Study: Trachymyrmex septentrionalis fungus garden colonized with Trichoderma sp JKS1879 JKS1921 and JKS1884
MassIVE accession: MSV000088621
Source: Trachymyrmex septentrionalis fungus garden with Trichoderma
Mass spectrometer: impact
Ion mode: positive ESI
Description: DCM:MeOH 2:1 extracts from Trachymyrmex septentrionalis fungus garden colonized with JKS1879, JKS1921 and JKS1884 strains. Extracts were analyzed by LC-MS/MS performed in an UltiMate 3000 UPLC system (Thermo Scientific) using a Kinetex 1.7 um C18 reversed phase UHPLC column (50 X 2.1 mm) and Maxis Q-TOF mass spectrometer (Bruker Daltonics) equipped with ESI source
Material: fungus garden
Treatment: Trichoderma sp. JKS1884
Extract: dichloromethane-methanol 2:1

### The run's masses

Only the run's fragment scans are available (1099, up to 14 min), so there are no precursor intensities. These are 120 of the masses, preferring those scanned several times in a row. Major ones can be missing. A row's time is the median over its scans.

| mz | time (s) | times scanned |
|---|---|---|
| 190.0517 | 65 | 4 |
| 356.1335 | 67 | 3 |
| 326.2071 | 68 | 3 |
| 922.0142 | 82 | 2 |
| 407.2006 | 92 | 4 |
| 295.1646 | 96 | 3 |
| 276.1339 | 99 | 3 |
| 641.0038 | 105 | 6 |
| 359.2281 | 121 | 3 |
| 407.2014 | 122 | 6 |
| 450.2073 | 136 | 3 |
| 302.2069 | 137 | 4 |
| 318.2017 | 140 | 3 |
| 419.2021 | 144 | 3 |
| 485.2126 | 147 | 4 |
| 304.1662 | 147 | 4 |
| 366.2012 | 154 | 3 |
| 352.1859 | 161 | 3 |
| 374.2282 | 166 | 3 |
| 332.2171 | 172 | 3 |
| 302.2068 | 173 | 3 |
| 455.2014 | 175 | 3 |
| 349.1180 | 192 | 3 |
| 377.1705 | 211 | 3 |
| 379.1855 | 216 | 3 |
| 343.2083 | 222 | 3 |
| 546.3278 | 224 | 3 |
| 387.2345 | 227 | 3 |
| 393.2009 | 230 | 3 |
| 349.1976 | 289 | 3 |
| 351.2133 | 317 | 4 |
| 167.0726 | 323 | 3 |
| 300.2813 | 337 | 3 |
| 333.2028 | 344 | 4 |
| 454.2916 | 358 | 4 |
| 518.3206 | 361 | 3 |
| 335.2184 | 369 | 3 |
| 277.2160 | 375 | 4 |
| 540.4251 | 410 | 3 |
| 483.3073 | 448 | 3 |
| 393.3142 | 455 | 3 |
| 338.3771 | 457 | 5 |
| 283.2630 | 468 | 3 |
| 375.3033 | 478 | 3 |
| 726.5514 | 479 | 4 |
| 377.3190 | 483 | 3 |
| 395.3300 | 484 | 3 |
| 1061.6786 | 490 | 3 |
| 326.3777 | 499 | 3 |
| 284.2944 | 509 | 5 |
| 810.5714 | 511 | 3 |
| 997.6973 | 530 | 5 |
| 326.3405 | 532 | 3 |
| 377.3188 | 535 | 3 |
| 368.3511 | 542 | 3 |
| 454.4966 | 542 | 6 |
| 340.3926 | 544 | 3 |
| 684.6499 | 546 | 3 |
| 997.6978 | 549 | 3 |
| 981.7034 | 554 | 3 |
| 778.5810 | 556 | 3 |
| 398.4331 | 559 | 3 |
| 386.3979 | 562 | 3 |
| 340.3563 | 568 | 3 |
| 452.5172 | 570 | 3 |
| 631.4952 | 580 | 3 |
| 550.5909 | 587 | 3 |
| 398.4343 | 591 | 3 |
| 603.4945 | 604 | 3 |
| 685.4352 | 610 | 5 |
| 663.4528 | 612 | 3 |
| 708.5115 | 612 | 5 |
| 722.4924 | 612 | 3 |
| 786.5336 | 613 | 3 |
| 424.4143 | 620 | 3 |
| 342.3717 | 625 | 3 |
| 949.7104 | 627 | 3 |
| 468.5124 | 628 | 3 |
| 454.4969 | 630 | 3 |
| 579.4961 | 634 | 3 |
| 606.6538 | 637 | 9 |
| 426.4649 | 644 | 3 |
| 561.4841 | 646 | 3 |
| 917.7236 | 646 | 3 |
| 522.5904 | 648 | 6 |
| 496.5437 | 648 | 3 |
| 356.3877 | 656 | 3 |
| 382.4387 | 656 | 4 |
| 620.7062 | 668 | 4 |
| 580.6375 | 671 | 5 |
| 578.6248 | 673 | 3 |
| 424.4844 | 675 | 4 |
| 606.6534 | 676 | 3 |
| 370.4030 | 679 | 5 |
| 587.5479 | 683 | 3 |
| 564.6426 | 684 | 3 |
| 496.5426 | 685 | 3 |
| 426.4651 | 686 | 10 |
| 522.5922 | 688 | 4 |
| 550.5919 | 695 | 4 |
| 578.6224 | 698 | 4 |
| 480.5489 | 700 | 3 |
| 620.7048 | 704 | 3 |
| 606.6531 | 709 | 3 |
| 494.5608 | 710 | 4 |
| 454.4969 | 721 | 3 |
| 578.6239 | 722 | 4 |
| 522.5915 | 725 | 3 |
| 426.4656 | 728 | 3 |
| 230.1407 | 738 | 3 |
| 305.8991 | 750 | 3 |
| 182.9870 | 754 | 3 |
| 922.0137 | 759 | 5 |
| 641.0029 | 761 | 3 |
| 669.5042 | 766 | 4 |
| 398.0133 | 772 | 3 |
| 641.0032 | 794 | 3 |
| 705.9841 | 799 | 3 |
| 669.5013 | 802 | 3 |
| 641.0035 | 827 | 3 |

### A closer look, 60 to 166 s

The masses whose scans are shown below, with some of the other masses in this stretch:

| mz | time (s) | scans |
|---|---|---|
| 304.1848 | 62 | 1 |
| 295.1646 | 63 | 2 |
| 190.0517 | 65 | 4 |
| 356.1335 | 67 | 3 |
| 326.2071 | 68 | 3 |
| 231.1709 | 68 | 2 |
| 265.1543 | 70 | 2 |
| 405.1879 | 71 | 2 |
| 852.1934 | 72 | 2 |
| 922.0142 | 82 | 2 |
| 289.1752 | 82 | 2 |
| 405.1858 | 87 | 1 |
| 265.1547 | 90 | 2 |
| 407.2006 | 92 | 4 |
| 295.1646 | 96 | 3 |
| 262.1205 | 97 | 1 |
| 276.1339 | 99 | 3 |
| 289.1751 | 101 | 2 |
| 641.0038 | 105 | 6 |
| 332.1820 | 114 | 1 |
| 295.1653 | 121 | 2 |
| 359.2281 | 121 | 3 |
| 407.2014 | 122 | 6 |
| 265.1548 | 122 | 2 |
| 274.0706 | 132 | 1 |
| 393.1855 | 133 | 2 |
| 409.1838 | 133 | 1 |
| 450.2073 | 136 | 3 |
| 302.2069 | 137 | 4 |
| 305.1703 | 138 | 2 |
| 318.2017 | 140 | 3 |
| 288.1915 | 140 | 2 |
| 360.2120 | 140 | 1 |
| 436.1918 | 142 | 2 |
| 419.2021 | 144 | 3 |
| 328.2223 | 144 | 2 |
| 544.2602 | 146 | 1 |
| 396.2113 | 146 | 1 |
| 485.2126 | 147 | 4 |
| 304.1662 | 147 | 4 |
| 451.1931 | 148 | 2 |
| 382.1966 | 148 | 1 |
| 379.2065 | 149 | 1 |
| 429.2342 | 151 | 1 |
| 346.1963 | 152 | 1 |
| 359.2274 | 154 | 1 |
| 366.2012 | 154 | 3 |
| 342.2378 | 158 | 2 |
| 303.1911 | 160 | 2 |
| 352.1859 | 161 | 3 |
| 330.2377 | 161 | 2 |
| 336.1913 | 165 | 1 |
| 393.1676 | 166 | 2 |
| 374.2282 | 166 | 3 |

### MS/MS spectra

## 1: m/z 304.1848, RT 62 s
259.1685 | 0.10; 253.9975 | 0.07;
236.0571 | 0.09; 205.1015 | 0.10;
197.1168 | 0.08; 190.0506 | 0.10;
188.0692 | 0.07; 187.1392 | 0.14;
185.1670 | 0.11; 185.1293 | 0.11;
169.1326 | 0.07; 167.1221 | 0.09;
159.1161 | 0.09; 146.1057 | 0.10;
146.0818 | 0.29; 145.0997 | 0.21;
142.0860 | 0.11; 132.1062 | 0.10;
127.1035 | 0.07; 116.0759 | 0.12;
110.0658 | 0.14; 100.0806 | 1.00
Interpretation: Unassigned.

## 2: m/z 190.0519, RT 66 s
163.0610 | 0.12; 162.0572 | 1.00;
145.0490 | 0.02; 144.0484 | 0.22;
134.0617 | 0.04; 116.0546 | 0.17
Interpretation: Tentative composition C7H12NO3S+. This spectrum alone may not be enough to confirm it.

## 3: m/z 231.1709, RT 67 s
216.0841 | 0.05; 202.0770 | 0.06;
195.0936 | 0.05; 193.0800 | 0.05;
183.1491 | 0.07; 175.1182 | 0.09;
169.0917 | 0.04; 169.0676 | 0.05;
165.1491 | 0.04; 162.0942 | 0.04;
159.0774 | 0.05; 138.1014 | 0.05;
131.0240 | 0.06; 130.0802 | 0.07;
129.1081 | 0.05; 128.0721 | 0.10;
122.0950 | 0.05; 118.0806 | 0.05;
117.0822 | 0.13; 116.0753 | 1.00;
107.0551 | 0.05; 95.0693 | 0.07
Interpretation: Tentative composition C11H23N2O3+. Some main peaks are unassigned, so the spectrum may be mixed.

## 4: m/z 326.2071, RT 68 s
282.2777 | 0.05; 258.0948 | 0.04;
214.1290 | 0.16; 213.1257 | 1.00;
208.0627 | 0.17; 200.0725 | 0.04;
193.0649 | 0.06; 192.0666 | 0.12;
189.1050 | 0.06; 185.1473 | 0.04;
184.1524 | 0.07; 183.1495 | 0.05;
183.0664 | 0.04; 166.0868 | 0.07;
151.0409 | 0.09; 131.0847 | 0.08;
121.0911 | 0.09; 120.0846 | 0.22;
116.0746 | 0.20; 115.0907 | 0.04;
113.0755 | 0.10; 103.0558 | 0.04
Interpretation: Tentative composition C16H28N3O4+. Confidence 0.63.
Structure candidates for C16H27N3O4 [M+H]+, most likely first: Ile-Pro-Pro, CCC(C)C(N)C(=O)N1CCCC1C(=O)N1CCCC1C(=O)O, p=20%; Leu-Pro-Pro, CC(C)CC(N)C(=O)N1CCCC1C(=O)N1CCCC1C(=O)O, p=8%; none of these, p=72%
Peak formulas, by exact mass: 103.0558 C8H7+; 151.0409 C8H7O3+; 166.0868 C9H12NO2+; 183.0664 C9H11O4+; 183.1495 C10H19N2O+; 213.1257 C10H17N2O3+

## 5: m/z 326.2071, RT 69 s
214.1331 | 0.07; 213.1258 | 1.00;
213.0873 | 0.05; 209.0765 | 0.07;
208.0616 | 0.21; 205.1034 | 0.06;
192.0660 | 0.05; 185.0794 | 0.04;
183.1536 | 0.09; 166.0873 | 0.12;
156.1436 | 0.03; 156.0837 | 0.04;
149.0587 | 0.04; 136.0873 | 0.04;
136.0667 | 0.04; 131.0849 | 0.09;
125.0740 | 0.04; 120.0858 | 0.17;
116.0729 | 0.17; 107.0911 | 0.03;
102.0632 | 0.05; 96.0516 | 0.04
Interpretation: Likely formula C16H27N3O4 ([M+H]+, ion C16H28N3O4+). Confidence 0.75.
Structure candidates for C16H27N3O4 [M+H]+, most likely first: Ile-Pro-Pro, CCC(C)C(N)C(=O)N1CCCC1C(=O)N1CCCC1C(=O)O, p=48%; Leu-Pro-Pro, CC(C)CC(N)C(=O)N1CCCC1C(=O)N1CCCC1C(=O)O, p=8%; none of these, p=44%
Peak formulas, by exact mass: 136.0873 C7H10N3+; 166.0873 C9H12NO2+; 213.0873 C9H13N2O4+; 213.1258 C10H17N2O3+

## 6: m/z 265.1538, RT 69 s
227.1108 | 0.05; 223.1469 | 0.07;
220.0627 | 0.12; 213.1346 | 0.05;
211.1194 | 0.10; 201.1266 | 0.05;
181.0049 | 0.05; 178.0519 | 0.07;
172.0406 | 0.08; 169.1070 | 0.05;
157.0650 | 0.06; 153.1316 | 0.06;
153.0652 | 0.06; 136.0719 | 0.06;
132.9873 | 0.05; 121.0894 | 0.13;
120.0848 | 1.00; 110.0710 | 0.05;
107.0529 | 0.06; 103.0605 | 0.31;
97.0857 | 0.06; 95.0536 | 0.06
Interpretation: Tentative composition C14H21N2O3+. Some main peaks are unassigned, so the spectrum may be mixed.

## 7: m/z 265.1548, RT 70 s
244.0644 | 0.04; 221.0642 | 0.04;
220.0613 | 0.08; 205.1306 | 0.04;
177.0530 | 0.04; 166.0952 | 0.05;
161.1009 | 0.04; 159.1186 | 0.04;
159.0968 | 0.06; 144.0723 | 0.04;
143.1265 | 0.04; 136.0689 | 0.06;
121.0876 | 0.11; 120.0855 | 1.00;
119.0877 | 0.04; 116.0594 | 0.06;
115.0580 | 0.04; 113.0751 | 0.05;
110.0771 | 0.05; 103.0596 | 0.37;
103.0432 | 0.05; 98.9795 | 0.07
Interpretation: Likely formula C14H20N2O3 ([M+H]+, ion C14H21N2O3+). Some main peaks are unassigned, so the spectrum may be mixed.

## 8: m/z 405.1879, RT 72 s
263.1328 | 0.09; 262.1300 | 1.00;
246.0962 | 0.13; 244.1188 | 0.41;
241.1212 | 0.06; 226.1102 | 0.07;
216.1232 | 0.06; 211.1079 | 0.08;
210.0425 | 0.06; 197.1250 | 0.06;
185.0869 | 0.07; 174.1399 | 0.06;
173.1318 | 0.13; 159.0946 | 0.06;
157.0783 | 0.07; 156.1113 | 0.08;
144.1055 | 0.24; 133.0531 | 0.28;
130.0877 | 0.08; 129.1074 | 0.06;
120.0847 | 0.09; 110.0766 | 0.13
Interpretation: Low-mass fragments fit 130.0877 C6H12NO2+.

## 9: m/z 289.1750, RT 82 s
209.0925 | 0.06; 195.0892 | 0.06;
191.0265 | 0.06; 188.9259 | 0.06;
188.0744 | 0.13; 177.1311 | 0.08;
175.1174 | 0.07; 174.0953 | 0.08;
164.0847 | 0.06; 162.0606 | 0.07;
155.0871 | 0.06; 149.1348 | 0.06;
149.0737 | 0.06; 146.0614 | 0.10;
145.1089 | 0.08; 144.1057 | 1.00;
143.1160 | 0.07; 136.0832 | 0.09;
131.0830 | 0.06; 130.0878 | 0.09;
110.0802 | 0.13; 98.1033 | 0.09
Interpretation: Likely formula C13H24N2O5 ([M+H]+, ion C13H25N2O5+). Some main peaks are unassigned, so the spectrum may be mixed.

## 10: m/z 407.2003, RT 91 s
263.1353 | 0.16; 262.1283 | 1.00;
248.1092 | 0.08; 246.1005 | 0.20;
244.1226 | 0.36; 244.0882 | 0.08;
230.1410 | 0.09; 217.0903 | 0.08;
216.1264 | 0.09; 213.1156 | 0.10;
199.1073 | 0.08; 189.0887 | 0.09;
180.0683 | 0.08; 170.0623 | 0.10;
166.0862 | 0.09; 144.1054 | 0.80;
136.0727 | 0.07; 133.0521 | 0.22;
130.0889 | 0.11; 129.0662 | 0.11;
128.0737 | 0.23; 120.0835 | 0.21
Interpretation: Low-mass fragments fit 129.0662 C5H9N2O2+.

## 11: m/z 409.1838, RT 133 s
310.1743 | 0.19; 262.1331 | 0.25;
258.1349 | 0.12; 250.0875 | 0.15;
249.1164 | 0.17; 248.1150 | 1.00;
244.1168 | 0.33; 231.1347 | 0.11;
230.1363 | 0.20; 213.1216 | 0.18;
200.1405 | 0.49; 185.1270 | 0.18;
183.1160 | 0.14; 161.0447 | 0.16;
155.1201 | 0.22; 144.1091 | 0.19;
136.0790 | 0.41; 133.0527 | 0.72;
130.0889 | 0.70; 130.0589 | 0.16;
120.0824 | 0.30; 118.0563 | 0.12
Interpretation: Low-mass fragments fit 120.0824 C8H10N+. Commonly read as 120.0824 (phenylalanine immonium), though other structures fit.

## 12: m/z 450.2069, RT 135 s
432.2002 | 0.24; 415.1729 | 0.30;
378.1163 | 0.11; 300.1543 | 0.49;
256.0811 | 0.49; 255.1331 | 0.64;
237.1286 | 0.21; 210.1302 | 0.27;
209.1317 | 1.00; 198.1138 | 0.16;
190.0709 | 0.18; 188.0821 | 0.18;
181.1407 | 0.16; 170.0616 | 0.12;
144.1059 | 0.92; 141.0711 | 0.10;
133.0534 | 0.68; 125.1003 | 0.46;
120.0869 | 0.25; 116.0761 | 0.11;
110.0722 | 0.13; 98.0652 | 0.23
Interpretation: Neutral losses: H2O to 432.2002, H2O + NH3 to 415.1729. Low-mass fragments fit 141.0711 C11H9+.

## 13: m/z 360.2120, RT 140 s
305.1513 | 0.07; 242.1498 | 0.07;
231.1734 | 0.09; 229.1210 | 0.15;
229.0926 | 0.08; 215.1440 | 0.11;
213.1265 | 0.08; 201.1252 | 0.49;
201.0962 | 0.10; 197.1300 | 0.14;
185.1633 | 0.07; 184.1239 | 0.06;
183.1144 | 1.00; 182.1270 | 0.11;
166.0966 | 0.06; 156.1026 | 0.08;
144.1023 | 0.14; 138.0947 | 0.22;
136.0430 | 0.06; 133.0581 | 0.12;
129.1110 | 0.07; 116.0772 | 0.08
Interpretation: Tentative composition C16H30N3O6+. Confidence 0.83.
Structure candidates for C16H29N3O6 [M+H]+, most likely first: Asp-Ile-Leu, CCC(C)C(NC(=O)C(N)CC(=O)O)C(=O)NC(CC(C)C)C(=O)O, p=14%; none of these, p=86%
Peak formulas, by exact mass: 144.1023 C7H14NO2+; 156.1026 C8H14NO2+; 183.1144 C9H15N2O2+; 197.1300 C10H17N2O2+; 201.1252 C9H17N2O3+; 215.1440 C15H19O+; 229.1210 C10H17N2O4+; 242.1498 C11H20N3O3+

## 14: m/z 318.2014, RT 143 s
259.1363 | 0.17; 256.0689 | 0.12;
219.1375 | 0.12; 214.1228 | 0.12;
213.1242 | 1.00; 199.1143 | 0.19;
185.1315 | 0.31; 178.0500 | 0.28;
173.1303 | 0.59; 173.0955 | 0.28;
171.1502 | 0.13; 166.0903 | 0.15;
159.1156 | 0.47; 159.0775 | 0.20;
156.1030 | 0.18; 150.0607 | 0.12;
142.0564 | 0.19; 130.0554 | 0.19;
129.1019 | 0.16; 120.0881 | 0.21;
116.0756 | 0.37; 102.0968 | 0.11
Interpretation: Tentative composition C14H28N3O5+. This scan alone may not settle the call.

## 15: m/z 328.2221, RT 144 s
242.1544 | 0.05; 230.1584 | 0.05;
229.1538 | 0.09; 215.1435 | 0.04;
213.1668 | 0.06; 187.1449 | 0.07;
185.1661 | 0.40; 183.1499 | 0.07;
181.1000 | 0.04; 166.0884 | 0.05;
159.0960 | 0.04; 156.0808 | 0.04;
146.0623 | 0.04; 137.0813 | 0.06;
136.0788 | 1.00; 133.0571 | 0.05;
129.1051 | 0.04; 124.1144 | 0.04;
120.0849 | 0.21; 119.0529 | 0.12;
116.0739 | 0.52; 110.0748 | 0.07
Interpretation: The ion is C16H30N3O4+. This scan alone may not settle the call. Some main peaks are unassigned, so the spectrum may be mixed.

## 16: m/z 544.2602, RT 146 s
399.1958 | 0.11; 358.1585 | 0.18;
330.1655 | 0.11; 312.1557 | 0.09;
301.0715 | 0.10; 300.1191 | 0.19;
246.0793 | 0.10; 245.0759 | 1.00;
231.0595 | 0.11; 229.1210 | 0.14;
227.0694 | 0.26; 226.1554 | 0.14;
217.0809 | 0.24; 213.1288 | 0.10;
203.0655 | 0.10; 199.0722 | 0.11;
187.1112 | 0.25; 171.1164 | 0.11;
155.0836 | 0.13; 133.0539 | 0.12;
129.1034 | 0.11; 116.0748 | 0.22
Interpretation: Tentative composition C23H38N5O10+. Confidence 0.58.
Peak formulas, by exact mass: 129.1034 C6H13N2O+; 133.0539 C8H7NO+•; 155.0836 C7H11N2O2+; 171.1164 C13H15+; 187.1112 C11H13N3+•; 199.0722 C8H11N2O4+; 213.1288 C15H17O+; 217.0809 C6H11N5O4+•; 226.1554 C11H20N3O2+; 227.0694 C12H9N3O2+•; 229.1210 C10H17N2O4+; 300.1191 C12H18N3O6+; 312.1557 C14H22N3O5+; 358.1585 C10H24N5O9+; 399.1958 C22H27N2O5+

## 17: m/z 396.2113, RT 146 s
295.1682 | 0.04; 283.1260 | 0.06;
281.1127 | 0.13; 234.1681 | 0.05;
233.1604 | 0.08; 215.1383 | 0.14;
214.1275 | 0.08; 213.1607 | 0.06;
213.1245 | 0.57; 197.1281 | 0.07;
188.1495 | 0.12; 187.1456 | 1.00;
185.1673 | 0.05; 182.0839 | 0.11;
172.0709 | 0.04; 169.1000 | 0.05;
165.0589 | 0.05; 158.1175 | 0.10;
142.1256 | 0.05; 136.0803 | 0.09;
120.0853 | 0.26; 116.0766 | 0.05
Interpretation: Tentative composition C19H30N3O6+. Confidence 0.62.
Structure candidates for C19H29N3O6 [M+H]+, most likely first: Thr-Ile-Tyr, CCC(C)C(NC(=O)C(N)C(C)O)C(=O)NC(Cc1ccc(O)cc1)C(=O)O, p=10%; Thr-Leu-Tyr, CC(C)CC(NC(=O)C(N)C(C)O)C(=O)NC(Cc1ccc(O)cc1)C(=O)O, p=5%; none of these, p=85%
Peak formulas, by exact mass: 158.1175 C8H16NO2+; 182.0839 C12H10N2+•; 185.1673 C10H21N2O+; 187.1456 C9H19N2O2+; 197.1281 C10H17N2O2+; 213.1245 C10H17N2O3+; 213.1607 C11H21N2O2+; 281.1127 C13H17N2O5+; 295.1682 C15H23N2O4+

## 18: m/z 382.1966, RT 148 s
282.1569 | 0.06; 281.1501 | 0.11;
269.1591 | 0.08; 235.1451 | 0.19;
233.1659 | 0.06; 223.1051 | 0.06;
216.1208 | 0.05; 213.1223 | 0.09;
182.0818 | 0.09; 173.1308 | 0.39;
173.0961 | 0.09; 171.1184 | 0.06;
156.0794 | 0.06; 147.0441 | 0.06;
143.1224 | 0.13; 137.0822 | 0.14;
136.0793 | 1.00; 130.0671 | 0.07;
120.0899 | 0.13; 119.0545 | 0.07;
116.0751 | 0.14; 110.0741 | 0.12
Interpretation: Tentative composition C18H28N3O6+. Some main peaks are unassigned, so the spectrum may be mixed.

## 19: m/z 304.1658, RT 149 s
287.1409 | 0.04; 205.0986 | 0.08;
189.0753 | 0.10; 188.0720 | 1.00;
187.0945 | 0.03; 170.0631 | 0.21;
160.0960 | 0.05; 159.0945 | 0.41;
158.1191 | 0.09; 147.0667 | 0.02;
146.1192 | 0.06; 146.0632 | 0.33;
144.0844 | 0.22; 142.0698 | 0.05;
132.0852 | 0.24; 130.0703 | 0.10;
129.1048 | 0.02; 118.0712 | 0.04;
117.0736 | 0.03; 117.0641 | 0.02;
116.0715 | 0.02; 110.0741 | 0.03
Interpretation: The ion is C16H22N3O3+. This scan alone may not settle the call. Some main peaks are unassigned, so the spectrum may be mixed.

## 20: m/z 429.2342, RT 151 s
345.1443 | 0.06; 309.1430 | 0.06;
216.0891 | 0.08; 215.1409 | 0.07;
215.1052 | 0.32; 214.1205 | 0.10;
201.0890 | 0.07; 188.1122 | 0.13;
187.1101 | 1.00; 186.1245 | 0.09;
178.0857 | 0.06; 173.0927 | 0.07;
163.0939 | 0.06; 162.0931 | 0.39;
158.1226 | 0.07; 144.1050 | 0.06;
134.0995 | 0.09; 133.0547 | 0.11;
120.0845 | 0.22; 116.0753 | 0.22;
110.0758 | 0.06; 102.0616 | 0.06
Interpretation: Tentative composition C19H33N4O7+. Confidence 0.54.
Peak formulas, by exact mass: 162.0931 C10H12NO+; 173.0927 C7H13N2O3+; 186.1245 C8H16N3O2+; 187.1101 C8H15N2O3+; 201.0890 C8H13N2O4+; 214.1205 C9H16N3O3+; 215.1052 C9H15N2O4+; 215.1409 C10H19N2O3+; 216.0891 C9H14NO5+; 309.1430 C10H21N4O7+; 345.1443 C13H21N4O7+

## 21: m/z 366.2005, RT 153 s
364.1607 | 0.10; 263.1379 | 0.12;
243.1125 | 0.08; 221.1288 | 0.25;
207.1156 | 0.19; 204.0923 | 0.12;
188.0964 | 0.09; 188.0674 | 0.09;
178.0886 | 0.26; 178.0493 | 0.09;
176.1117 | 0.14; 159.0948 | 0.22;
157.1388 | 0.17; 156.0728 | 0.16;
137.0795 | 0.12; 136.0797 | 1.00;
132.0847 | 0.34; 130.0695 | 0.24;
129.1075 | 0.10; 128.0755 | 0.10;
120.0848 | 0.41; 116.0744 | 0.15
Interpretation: Tentative composition C18H28N3O5+. This scan alone may not settle the call. Some main peaks are unassigned, so the spectrum may be mixed.

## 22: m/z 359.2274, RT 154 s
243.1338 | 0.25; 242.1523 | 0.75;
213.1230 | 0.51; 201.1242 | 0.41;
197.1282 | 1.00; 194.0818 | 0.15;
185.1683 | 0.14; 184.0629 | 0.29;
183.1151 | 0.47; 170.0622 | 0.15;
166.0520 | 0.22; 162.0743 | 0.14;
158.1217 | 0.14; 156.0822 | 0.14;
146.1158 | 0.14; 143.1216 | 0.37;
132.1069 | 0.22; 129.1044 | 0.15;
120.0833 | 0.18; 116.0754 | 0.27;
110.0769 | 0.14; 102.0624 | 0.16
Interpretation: Tentative composition C16H31N4O5+. This spectrum alone may not be enough to confirm it. Confidence 0.58.
Peak formulas, by exact mass: 156.0822 C11H10N+; 166.0520 C8H8NO3+; 170.0622 C11H8NO+; 183.1151 C9H15N2O2+; 184.0629 C8H10NO4+; 194.0818 C10H12NO3+; 197.1282 C10H17N2O2+; 201.1242 C9H17N2O3+; 213.1230 C10H17N2O3+; 242.1523 C11H20N3O3+; 243.1338 C11H19N2O4+

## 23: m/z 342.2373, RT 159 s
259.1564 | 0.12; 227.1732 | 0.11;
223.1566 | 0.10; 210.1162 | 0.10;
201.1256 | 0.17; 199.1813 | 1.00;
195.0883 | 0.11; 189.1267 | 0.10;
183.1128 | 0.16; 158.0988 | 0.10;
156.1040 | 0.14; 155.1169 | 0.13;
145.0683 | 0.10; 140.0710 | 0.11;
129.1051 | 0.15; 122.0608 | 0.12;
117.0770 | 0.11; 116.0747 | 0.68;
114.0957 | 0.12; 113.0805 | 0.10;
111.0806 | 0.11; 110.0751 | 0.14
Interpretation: Likely formula C17H31N3O4 ([M+H]+, ion C17H32N3O4+). This scan alone may not settle the call. Confidence 0.76.
Structure candidates for C17H31N3O4 [M+H]+, most likely first: Ile-Ile-Pro, CCC(C)C(N)C(=O)NC(C(=O)N1CCCC1C(=O)O)C(C)CC, p=19%; Ile-Leu-Pro, CCC(C)C(N)C(=O)NC(CC(C)C)C(=O)N1CCCC1C(=O)O, p=16%; Leu-Leu-Pro, CC(C)CC(N)C(=O)NC(CC(C)C)C(=O)N1CCCC1C(=O)O, p=6%; Leu-Ile-Pro, CCC(C)C(NC(=O)C(N)CC(C)C)C(=O)N1CCCC1C(=O)O, p=5%; none of these, p=54%
Peak formulas, by exact mass: 111.0806 C7H11O+; 122.0608 C7H8NO+; 140.0710 C7H10NO2+; 156.1040 C8H14NO2+; 183.1128 C9H15N2O2+; 199.1813 C11H23N2O+; 201.1256 C9H17N2O3+; 210.1162 C14H14N2+•; 223.1566 C13H21NO2+•; 259.1564 C16H21NO2+•

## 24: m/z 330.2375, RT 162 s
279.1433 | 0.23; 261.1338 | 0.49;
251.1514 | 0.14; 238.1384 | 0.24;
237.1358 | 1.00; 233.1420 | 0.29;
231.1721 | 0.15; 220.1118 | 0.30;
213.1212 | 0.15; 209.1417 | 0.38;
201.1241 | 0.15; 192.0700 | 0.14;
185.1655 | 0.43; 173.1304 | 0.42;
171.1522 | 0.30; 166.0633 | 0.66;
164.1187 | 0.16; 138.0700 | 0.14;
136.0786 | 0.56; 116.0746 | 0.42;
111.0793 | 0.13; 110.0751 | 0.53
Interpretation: Likely formula C16H31N3O4 ([M+H]+, ion C16H32N3O4+). Confidence 0.79.
Peak formulas, by exact mass: 164.1187 C9H14N3+; 173.1304 C8H17N2O2+; 185.1655 C10H21N2O+; 201.1241 C9H17N2O3+; 209.1417 C12H19NO2+•; 231.1721 C11H23N2O3+; 233.1420 C14H19NO2+•; 237.1358 C13H19NO3+•; 251.1514 C14H21NO3+•

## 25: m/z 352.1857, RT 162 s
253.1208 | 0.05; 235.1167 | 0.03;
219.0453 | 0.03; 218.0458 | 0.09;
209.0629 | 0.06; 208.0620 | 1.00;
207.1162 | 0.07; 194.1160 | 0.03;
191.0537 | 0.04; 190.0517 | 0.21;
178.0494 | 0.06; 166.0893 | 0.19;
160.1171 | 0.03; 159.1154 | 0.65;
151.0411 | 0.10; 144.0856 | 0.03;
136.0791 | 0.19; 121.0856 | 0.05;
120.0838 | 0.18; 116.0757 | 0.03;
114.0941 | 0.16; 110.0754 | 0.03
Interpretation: The ion is C17H26N3O5+. This scan alone may not settle the call.

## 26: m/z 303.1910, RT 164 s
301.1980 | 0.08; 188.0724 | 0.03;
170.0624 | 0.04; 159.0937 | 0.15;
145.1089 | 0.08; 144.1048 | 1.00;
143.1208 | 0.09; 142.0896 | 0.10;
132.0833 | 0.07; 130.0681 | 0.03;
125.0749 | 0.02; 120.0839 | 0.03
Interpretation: Tentative composition C14H27N2O5+. This scan alone may not settle the call. Some main peaks are unassigned, so the spectrum may be mixed.

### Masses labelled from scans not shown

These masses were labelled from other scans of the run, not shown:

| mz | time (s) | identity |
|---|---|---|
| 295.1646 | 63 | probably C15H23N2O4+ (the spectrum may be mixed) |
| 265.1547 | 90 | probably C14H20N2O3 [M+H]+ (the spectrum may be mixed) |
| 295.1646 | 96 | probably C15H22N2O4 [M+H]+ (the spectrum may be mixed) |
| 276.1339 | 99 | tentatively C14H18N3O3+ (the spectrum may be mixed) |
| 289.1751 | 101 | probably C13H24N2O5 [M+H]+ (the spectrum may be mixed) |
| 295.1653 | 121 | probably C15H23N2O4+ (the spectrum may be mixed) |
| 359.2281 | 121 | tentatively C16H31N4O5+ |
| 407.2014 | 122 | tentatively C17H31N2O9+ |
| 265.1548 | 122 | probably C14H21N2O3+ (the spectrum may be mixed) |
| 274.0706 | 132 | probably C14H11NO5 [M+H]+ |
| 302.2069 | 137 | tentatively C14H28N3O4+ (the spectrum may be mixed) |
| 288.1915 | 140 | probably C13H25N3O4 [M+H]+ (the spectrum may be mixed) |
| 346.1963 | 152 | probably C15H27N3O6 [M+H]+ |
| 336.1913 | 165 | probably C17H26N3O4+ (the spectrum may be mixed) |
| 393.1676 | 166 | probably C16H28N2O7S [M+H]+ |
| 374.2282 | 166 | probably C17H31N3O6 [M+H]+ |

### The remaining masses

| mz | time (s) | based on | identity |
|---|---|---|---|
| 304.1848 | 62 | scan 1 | unassigned |
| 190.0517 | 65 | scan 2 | tentatively C7H12NO3S+ |
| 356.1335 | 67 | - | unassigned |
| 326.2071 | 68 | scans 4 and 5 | probably C16H27N3O4 [M+H]+ |
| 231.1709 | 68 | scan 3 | tentatively C11H23N2O3+ (the spectrum may be mixed) |
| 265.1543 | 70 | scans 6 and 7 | probably C14H20N2O3 [M+H]+ (the spectrum may be mixed) |
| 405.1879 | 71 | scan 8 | unassigned |
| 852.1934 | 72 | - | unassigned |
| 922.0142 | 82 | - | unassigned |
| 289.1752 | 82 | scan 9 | probably C13H24N2O5 [M+H]+ (the spectrum may be mixed) |
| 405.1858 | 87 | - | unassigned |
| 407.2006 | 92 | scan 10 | unassigned |
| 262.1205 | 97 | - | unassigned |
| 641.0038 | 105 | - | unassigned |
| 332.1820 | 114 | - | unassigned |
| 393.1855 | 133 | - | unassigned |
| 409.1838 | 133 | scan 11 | unassigned |
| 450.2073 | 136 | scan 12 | unassigned |
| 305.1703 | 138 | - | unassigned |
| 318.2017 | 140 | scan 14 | tentatively C14H28N3O5+ |
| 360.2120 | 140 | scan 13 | tentatively C16H30N3O6+ |
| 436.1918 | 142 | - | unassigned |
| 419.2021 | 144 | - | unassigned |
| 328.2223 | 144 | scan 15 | probably C16H30N3O4+ (the spectrum may be mixed) |
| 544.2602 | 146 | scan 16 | tentatively C23H38N5O10+ |
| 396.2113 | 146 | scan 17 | tentatively C19H30N3O6+ |
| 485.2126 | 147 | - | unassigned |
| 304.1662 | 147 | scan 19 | probably C16H22N3O3+ (the spectrum may be mixed) |
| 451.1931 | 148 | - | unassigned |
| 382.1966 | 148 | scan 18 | tentatively C18H28N3O6+ (the spectrum may be mixed) |
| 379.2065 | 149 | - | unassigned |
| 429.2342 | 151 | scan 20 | tentatively C19H33N4O7+ |
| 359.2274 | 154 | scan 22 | tentatively C16H31N4O5+ |
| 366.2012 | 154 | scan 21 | tentatively C18H28N3O5+ (the spectrum may be mixed) |
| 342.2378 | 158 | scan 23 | probably C17H31N3O4 [M+H]+ |
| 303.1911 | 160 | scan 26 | tentatively C14H27N2O5+ (the spectrum may be mixed) |
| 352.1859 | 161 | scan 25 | probably C17H26N3O5+ |
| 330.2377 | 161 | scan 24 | probably C16H31N3O4 [M+H]+ |